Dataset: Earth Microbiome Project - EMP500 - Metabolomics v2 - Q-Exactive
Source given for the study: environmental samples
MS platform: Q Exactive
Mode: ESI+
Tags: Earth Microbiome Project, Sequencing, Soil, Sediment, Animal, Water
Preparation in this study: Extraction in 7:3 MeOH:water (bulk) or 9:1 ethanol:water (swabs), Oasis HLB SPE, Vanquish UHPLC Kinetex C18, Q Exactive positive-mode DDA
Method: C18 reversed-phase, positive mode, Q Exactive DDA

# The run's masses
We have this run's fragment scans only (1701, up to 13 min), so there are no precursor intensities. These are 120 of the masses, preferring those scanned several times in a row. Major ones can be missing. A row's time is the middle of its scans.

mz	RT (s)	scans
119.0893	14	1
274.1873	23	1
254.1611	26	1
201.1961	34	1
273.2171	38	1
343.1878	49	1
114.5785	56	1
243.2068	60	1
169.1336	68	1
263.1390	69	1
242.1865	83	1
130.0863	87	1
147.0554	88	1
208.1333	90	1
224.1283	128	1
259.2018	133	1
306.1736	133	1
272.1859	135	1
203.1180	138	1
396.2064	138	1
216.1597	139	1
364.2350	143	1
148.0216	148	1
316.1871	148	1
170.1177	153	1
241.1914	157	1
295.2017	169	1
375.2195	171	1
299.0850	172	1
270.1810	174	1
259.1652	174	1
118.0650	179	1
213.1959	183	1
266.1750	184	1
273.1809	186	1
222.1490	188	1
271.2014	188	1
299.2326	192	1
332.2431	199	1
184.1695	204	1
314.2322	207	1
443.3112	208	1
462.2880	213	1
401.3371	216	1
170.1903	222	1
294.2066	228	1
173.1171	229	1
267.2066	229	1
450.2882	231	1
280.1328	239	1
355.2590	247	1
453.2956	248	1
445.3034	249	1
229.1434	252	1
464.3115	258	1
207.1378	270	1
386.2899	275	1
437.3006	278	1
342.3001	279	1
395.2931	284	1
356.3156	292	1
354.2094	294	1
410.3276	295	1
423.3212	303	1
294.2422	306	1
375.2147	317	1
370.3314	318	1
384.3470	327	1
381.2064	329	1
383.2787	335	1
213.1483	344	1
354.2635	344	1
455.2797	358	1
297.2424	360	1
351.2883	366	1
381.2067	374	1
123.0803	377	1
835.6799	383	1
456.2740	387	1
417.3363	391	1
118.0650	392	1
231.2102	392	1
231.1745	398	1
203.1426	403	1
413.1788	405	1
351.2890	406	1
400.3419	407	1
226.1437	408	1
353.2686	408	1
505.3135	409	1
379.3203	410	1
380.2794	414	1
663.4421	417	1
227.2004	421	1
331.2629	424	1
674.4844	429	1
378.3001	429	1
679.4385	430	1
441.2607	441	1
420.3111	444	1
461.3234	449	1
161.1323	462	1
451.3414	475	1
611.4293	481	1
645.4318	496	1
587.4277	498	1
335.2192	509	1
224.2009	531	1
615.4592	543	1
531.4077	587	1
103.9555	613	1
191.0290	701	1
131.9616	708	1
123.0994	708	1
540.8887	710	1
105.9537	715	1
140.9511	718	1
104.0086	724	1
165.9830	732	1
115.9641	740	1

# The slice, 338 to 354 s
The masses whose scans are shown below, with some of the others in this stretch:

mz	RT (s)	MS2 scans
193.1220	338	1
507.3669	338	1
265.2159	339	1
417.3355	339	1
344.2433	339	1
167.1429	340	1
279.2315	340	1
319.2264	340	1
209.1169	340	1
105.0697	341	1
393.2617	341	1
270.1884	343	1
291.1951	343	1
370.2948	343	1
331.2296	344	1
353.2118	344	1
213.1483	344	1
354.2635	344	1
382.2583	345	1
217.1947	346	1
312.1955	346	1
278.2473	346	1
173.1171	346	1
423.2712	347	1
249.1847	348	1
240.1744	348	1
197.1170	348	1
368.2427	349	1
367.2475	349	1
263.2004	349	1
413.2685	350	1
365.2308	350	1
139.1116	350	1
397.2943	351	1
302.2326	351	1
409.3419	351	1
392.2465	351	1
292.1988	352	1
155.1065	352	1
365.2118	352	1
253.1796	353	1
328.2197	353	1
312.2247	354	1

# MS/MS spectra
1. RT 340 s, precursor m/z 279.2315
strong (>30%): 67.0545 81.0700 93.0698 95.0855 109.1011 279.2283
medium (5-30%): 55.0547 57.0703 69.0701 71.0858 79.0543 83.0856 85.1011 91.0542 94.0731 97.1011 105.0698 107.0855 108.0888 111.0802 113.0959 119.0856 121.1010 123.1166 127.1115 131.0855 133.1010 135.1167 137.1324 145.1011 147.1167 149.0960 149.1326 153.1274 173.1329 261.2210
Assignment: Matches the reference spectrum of FA 18:2;O: C18H32O3, ion [M+H-H2O]+.
Fragment ions:
  55.0547 C4H7+
  57.0703 C4H9+
  67.0545 C5H7+
  69.0701 C5H9+
  71.0858 C5H11+
  79.0543 C6H7+
  81.0700 C6H9+
  83.0856 C6H11+
  85.1011 C6H13+
  91.0542 C7H7+
  93.0698 C7H9+
  95.0855 C7H11+
  97.1011 C7H13+
  105.0698 C8H9+
  107.0855 C8H11+
  109.1011 C8H13+
  111.0802 C7H11O+
  113.0959 C7H13O+
  119.0856 C9H11+
  123.1166 C9H15+
  131.0855 C10H11+
  133.1010 C10H13+
  135.1167 C10H15+
  137.1324 C10H17+
  145.1011 C11H13+
  147.1167 C11H15+
  149.0960 C10H13O+
  149.1326 C11H17+
  261.2210 C18H29O+ (loss of H2O)

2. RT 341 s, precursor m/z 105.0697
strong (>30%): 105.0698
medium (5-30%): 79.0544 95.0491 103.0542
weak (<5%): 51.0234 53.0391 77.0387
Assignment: Ion formula C8H9+; adduct and structure open.

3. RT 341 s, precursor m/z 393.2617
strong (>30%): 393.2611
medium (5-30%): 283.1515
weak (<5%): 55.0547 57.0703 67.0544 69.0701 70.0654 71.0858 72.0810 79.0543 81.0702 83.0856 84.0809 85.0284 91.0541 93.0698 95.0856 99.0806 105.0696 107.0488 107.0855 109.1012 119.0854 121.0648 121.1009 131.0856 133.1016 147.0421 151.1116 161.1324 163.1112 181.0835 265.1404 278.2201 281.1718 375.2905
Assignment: Small ions: 151.1116 C10H15O+, 119.0854 C9H11+, 109.1012 C8H13+, 107.0855 C8H11+, 99.0806 C6H11O+, 95.0856 C7H11+, 93.0698 C7H9+, 91.0541 C7H7+, 85.0284 C4H5O2+, 83.0856 C6H11+, 81.0702 C6H9+, 79.0543 C6H7+, 72.0810 C4H10N+, 71.0858 C5H11+, 70.0654 C4H8N+, 69.0701 C5H9+, 67.0544 C5H7+.

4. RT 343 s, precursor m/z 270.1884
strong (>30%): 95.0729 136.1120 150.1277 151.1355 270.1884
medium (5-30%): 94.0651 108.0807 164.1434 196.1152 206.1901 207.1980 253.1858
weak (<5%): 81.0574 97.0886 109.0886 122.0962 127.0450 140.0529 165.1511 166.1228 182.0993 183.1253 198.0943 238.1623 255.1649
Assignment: Tentative formulas, best first: C15H28NOS+ 0.89. Top candidate: [M+H]+ of C15H27NOS. If C15H28NOS+: fragments: 206.1901 C14H24N+, 196.1152 C11H18NS+, 182.0993 C10H16NS+, 164.1434 C11H18N+, 150.1277 C10H16N+, 140.0529 C7H10NS+, 136.1120 C9H14N+, 122.0962 C8H12N+, 108.0807 C7H10N+, 94.0651 C6H8N+.

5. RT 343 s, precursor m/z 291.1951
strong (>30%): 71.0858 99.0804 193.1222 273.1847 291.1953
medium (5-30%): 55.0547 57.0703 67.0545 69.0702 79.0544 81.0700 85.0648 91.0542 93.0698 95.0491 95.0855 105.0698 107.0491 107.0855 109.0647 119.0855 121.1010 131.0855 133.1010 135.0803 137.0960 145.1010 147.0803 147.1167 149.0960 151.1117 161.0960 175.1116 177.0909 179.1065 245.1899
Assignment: A weak lead: FA 18:4;O2, C18H28O4, [M+H-H2O]+. Confidence 0.53.
Fragment ions:
  55.0547 C4H7+
  57.0703 C4H9+
  67.0545 C5H7+
  69.0702 C5H9+
  71.0858 C5H11+
  79.0544 C6H7+
  81.0700 C6H9+
  85.0648 C5H9O+
  91.0542 C7H7+
  93.0698 C7H9+
  95.0491 C6H7O+
  95.0855 C7H11+
  99.0804 C6H11O+
  105.0698 C8H9+
  107.0491 C7H7O+
  107.0855 C8H11+
  109.0647 C7H9O+
  119.0855 C9H11+
  131.0855 C10H11+
  133.1010 C10H13+
  135.0803 C9H11O+
  137.0960 C9H13O+
  145.1010 C11H13+
  147.0803 C10H11O+
  147.1167 C11H15+
  149.0960 C10H13O+
  151.1117 C10H15O+
  161.0960 C11H13O+
  175.1116 C12H15O+
  177.0909 C11H13O2+
  179.1065 C11H15O2+
  193.1222 C12H17O2+ (loss of C6H10O)
  245.1899 C17H25O+ (loss of CH2O2)
  273.1847 C18H25O2+ (loss of H2O)
  291.1953 C18H27O3+ precursor

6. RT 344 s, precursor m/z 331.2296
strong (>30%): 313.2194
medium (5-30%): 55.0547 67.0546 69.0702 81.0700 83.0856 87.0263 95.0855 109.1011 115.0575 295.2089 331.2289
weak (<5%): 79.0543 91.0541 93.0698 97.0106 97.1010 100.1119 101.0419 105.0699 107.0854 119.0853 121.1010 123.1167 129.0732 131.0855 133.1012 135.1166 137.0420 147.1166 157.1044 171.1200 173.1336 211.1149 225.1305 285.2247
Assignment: Likely formula C18H34O3S ([M+H]+, ion C18H35O3S+). Confidence 0.81.
Fragment ions:
  55.0547 C4H7+
  67.0546 C5H7+
  69.0702 C5H9+
  81.0700 C6H9+
  83.0856 C6H11+
  87.0263 C4H7S+
  93.0698 C7H9+
  95.0855 C7H11+
  107.0854 C8H11+
  109.1011 C8H13+
  115.0575 C6H11S+
  123.1167 C9H15+
  295.2089 C18H31OS+ (loss of 2 H2O)
  313.2194 C18H33O2S+ (loss of H2O)
  331.2289 C18H35O3S+ precursor
Candidates for C18H34O3S [M+H]+, with the chance of each:
  O=C(O)CCCCCCCC1CCC(CCCCCCO)S1 (in silico) 0.07
  8-[3-[(2R)-2-hydroxyoctyl]thiiran-2-yl]octanoic acid, CCCCCCC(O)CC1SC1CCCCCCCC(=O)O 0.04
  something else 0.89

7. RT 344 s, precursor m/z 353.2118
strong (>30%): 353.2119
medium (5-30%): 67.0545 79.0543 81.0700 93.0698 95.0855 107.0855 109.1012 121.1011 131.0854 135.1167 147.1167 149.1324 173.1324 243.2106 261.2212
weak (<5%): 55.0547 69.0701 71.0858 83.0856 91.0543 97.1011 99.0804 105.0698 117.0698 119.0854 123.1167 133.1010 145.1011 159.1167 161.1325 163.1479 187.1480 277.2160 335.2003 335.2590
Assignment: Appears at about the same time as scan 6, and the two masses fit one molecule, C18H34O3S, as [M+H]+ there and [M+Na]+ here. So this ion is probably C18H34NaO3S+.
Fragment ions:
  55.0547 C4H7+
  67.0545 C5H7+
  69.0701 C5H9+
  71.0858 C5H11+
  79.0543 C6H7+
  81.0700 C6H9+
  83.0856 C6H11+
  91.0543 C7H7+
  93.0698 C7H9+
  95.0855 C7H11+
  97.1011 C7H13+
  99.0804 C6H11O+
  105.0698 C8H9+
  107.0855 C8H11+
  109.1012 C8H13+
  117.0698 C9H9+
  119.0854 C9H11+
  123.1167 C9H15+
  131.0854 C10H11+
  133.1010 C10H13+
  135.1167 C10H15+
  145.1011 C11H13+
  147.1167 C11H15+
  149.1324 C11H17+
  159.1167 C12H15+
  161.1325 C12H17+
  163.1479 C12H19+
  173.1324 C13H17+
  187.1480 C14H19+
  243.2106 C18H27+
  261.2212 C18H29O+
  277.2160 C18H29O2+
  335.2003 C18H32NaO2S+ (loss of H2O)
  353.2119 C18H34NaO3S+ precursor

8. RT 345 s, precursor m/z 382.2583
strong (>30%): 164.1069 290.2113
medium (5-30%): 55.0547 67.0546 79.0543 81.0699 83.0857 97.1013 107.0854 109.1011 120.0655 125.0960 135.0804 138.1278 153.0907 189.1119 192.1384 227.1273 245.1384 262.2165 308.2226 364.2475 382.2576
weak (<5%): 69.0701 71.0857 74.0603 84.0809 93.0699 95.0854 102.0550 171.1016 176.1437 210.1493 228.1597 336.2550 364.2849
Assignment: Likely formula C21H35NO5 ([M+H]+, ion C21H36NO5+). Confidence 0.94.
Fragment ions:
  55.0547 C4H7+
  67.0546 C5H7+
  74.0603 C3H8NO+
  79.0543 C6H7+
  81.0699 C6H9+
  83.0857 C6H11+
  84.0809 C5H10N+
  93.0699 C7H9+
  95.0854 C7H11+
  97.1013 C7H13+
  107.0854 C8H11+
  109.1011 C8H13+
  120.0655 C4H10NO3+
  125.0960 C8H13O+
  135.0804 C9H11O+
  138.1278 C9H16N+
  153.0907 C9H13O2+
  164.1069 C10H14NO+
  171.1016 C9H15O3+
  189.1119 C9H17O4+
  192.1384 C12H18NO+
  227.1273 C12H19O4+
  228.1597 C12H22NO3+
  245.1384 C12H21O5+
  262.2165 C17H28NO+
  290.2113 C18H28NO2+ (loss of C3H8O3)
  308.2226 C18H30NO3+ (loss of C3H6O2)
  364.2475 C21H34NO4+ (loss of H2O)
  382.2576 C21H36NO5+ precursor

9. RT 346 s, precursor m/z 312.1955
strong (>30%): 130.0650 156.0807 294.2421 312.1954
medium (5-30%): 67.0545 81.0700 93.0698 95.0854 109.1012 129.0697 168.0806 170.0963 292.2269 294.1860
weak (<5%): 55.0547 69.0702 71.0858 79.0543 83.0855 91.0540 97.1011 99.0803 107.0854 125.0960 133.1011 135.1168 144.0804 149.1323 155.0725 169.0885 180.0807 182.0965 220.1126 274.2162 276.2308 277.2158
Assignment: Ion formula C20H26NO2+; adduct and structure open. Confidence 0.99.
Fragment ions:
  55.0547 C4H7+
  67.0545 C5H7+
  69.0702 C5H9+
  71.0858 C5H11+
  79.0543 C6H7+
  81.0700 C6H9+
  83.0855 C6H11+
  91.0540 C7H7+
  93.0698 C7H9+
  95.0854 C7H11+
  97.1011 C7H13+
  99.0803 C6H11O+
  107.0854 C8H11+
  109.1012 C8H13+
  125.0960 C8H13O+
  129.0697 C10H9+
  130.0650 C9H8N+
  133.1011 C10H13+
  135.1168 C10H15+
  144.0804 C10H10N+
  149.1323 C11H17+
  156.0807 C11H10N+
  168.0806 C12H10N+
  170.0963 C12H12N+
  180.0807 C13H10N+
  182.0965 C13H12N+
  294.1860 C20H24NO+ (loss of H2O)
  312.1954 C20H26NO2+ precursor

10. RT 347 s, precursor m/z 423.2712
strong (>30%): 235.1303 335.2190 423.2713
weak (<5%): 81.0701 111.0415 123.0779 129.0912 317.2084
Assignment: Tentative composition C22H40NaO6+. Confidence 0.74.
Fragment ions:
  111.0415 C4H8NaO2+
  235.1303 C12H20NaO3+
  317.2084 C18H30NaO3+
  335.2190 C18H32NaO4+ (loss of C4H8O2)
  423.2713 C22H40NaO6+ precursor

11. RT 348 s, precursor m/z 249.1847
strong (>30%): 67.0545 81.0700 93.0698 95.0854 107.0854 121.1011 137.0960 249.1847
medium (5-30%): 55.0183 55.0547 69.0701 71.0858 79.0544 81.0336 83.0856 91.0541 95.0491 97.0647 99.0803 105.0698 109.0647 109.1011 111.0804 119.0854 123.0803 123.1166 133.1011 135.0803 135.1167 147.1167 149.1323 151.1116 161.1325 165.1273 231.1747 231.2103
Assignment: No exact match. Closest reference: FA 18:3;O ([M+H-H2O]+ 277.2162), shifted by -28.0313 (-C2H4). 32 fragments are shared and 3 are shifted. That gives C16H25O2+. The link is tentative.
Fragment ions:
  55.0183 C3H3O+
  55.0547 C4H7+
  67.0545 C5H7+
  69.0701 C5H9+
  71.0858 C5H11+
  79.0544 C6H7+
  81.0336 C5H5O+
  81.0700 C6H9+
  83.0856 C6H11+
  91.0541 C7H7+
  93.0698 C7H9+
  95.0491 C6H7O+
  95.0854 C7H11+
  97.0647 C6H9O+
  99.0803 C6H11O+
  105.0698 C8H9+
  107.0854 C8H11+
  109.0647 C7H9O+
  109.1011 C8H13+
  111.0804 C7H11O+
  119.0854 C9H11+
  123.0803 C8H11O+
  123.1166 C9H15+
  133.1011 C10H13+
  135.1167 C10H15+
  137.0960 C9H13O+
  147.1167 C11H15+
  149.1323 C11H17+
  151.1116 C10H15O+ (loss of C6H10O)
  161.1325 C12H17+ (loss of C4H8O2)
  165.1273 C11H17O+ (loss of C5H8O)
  249.1847 C16H25O2+ precursor

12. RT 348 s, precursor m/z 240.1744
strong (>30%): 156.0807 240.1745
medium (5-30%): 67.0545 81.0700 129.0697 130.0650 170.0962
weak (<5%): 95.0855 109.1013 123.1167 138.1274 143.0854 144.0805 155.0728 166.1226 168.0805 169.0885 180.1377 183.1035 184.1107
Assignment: Ion formula C17H22N+; adduct and structure open. Confidence 0.99. Class: Indoles and derivatives.
Fragment ions:
  67.0545 C5H7+
  81.0700 C6H9+
  129.0697 C10H9+
  130.0650 C9H8N+
  156.0807 C11H10N+ (loss of C6H12)
  168.0805 C12H10N+ (loss of C5H12)
  170.0962 C12H12N+ (loss of C5H10)
  240.1745 C17H22N+ precursor

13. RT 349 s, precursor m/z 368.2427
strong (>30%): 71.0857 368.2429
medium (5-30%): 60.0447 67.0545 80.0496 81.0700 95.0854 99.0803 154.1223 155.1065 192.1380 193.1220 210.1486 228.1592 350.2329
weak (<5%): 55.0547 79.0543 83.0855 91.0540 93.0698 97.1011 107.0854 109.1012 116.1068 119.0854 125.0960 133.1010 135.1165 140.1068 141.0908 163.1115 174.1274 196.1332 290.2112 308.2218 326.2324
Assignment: Ion formula C20H34NO5+; adduct and structure open. Confidence 0.96.
Fragment ions:
  55.0547 C4H7+
  60.0447 C2H6NO+
  67.0545 C5H7+
  71.0857 C5H11+
  79.0543 C6H7+
  80.0496 C5H6N+
  81.0700 C6H9+
  83.0855 C6H11+
  91.0540 C7H7+
  93.0698 C7H9+
  95.0854 C7H11+
  97.1011 C7H13+
  99.0803 C6H11O+
  107.0854 C8H11+
  109.1012 C8H13+
  116.1068 C6H14NO+
  119.0854 C9H11+
  125.0960 C8H13O+
  133.1010 C10H13+
  135.1165 C10H15+
  140.1068 C8H14NO+
  141.0908 C8H13O2+
  154.1223 C9H16NO+
  155.1065 C9H15O2+
  163.1115 C11H15O+
  174.1274 C12H16N+
  192.1380 C12H18NO+
  193.1220 C12H17O2+
  196.1332 C11H18NO2+
  210.1486 C12H20NO2+
  228.1592 C12H22NO3+
  290.2112 C18H28NO2+ (loss of C2H6O3)
  308.2218 C18H30NO3+ (loss of C2H4O2)
  326.2324 C18H32NO4+ (loss of C2H2O)
  350.2329 C20H32NO4+ (loss of H2O)
  368.2429 C20H34NO5+ precursor

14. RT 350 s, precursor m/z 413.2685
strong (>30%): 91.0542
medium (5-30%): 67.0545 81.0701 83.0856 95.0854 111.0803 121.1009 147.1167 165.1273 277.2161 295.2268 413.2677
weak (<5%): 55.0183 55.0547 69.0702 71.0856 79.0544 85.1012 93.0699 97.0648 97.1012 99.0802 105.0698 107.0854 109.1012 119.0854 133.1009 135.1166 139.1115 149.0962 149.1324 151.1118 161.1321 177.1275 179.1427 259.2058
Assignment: Tentative composition C26H37O4+. This scan alone may not settle the call. Confidence 0.76.
Fragment ions:
  67.0545 C5H7+
  81.0701 C6H9+
  83.0856 C6H11+
  91.0542 C7H7+
  93.0699 C7H9+
  95.0854 C7H11+
  107.0854 C8H11+
  111.0803 C7H11O+
  133.1009 C10H13+
  147.1167 C11H15+
  149.1324 C11H17+
  165.1273 C11H17O+
  259.2058 C18H27O+
  277.2161 C18H29O2+
  295.2268 C18H31O3+
  413.2677 C26H37O4+ precursor

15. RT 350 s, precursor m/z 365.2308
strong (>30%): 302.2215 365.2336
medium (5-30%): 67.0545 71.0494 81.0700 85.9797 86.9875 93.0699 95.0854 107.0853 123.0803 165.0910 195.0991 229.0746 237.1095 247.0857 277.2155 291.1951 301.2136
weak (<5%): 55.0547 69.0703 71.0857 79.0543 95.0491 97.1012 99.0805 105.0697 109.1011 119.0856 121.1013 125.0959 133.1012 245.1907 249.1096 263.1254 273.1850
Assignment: Tentative composition C21H33O5+. This scan alone may not settle the call.

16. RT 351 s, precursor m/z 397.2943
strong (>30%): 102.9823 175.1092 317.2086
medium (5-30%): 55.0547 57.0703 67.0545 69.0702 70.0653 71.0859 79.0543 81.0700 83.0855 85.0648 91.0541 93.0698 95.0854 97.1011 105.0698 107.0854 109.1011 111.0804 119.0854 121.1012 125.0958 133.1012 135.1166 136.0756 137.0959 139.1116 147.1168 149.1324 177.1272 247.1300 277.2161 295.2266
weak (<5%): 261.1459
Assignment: Small ions: 149.1324 C11H17+, 147.1168 C11H15+, 139.1116 C9H15O+, 137.0959 C9H13O+, 136.0756 C8H10NO+, 135.1166 C10H15+, 133.1012 C10H13+, 125.0958 C8H13O+, 119.0854 C9H11+, 111.0804 C7H11O+, 109.1011 C8H13+, 107.0854 C8H11+, 105.0698 C8H9+, 97.1011 C7H13+, 95.0854 C7H11+, 93.0698 C7H9+, 91.0541 C7H7+, 85.0648 C5H9O+, 83.0855 C6H11+, 81.0700 C6H9+, 79.0543 C6H7+, 71.0859 C5H11+, 70.0653 C4H8N+, 69.0702 C5H9+, 67.0545 C5H7+, 57.0703 C4H9+, 55.0547 C4H7+.

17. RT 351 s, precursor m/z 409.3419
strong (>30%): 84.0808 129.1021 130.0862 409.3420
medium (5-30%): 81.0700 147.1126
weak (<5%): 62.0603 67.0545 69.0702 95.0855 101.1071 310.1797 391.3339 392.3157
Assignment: Likely formula C24H44N2O3 ([M+H]+, ion C24H45N2O3+). Confidence 0.95. Class: Carboxylic acids and derivatives.
Fragment ions:
  81.0700 C6H9+
  84.0808 C5H10N+
  129.1021 C6H13N2O+
  130.0862 C6H12NO2+
  147.1126 C6H15N2O2+
  409.3420 C24H45N2O3+ precursor

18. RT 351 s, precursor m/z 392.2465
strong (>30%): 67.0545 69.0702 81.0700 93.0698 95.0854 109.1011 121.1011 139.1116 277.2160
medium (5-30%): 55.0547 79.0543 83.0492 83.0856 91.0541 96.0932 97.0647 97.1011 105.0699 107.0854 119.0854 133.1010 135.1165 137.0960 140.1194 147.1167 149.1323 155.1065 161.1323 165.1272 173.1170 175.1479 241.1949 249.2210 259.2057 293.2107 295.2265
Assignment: Tentative formulas, best first: C19H38NO5S+ 0.87. Top candidate: [M+H]+ of C19H37NO5S. If C19H38NO5S+: fragment formulas: 295.2265 C18H31O3+, 293.2107 C18H29O3+, 277.2160 C18H29O2+, 259.2057 C18H27O+, 249.2210 C17H29O+, 241.1949 C18H25+, 175.1479 C13H19+, 173.1170 C9H17O3+, 165.1272 C11H17O+, 161.1323 C12H17+, 155.1065 C9H15O2+, 149.1323 C11H17+, 147.1167 C11H15+, 139.1116 C9H15O+, 137.0960 C9H13O+, 135.1165 C10H15+, 133.1010 C10H13+, 119.0854 C9H11+, 109.1011 C8H13+, 107.0854 C8H11+, 105.0699 C8H9+, 97.1011 C7H13+, 97.0647 C6H9O+, 95.0854 C7H11+, 93.0698 C7H9+, 91.0541 C7H7+, 83.0856 C6H11+, 83.0492 C5H7O+, 81.0700 C6H9+, 79.0543 C6H7+, 69.0702 C5H9+, 67.0545 C5H7+, 55.0547 C4H7+.

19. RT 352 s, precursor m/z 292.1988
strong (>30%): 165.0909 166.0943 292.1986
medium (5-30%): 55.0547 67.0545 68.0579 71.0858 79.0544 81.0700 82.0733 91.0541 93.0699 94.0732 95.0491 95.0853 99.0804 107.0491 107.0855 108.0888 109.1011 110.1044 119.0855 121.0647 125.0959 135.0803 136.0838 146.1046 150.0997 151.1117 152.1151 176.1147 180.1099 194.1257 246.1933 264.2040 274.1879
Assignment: Ion formula C18H27O3+; adduct and structure open. What was isolated is the M+1 isotope of that ion. Confidence 0.97.

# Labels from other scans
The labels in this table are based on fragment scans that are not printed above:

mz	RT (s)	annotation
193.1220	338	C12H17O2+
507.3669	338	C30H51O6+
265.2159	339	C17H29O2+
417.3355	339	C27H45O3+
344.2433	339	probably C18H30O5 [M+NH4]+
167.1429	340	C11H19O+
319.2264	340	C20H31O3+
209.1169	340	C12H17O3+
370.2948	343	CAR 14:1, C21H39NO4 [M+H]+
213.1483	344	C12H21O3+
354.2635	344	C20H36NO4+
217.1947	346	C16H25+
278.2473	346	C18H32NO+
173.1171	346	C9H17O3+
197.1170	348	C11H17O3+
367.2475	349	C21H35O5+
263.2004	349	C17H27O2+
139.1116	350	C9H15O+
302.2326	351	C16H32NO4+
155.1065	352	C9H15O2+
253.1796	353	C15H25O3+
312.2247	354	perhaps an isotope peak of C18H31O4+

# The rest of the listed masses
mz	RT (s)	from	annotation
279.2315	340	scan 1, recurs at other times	putatively FA 18:2;O, C18H32O3 [M+H-H2O]+ (perhaps background, or a peak's tail)
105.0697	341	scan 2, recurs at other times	probably C8H9+ (perhaps background, or a peak's tail)
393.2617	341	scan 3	no label
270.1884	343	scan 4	no label
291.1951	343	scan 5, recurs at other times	tentatively FA 18:4;O2, C18H28O4 [M+H-H2O]+ (perhaps background, or a peak's tail)
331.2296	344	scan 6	probably C18H34O3S [M+H]+
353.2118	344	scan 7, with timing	probably [M+Na]+ of the molecule that gives 331.2296 (C18H34O3S)
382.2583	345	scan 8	probably C21H35NO5 [M+H]+
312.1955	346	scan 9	C20H26NO2+
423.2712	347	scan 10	tentatively C22H40NaO6+
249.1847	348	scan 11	C16H25O2+
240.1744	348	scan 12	C17H22N+
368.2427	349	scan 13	C20H34NO5+
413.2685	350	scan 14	tentatively C26H37O4+
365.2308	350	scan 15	tentatively C21H33O5+
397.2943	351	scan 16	no label
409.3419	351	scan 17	probably C24H44N2O3 [M+H]+
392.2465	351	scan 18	no label
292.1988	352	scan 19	perhaps an isotope peak of C18H27O3+
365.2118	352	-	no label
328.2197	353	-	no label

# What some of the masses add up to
- At 344 s, 2 masses probably come from one molecule, C18H34O3S: 331.2296 [M+H]+ and 353.2118 [M+Na]+.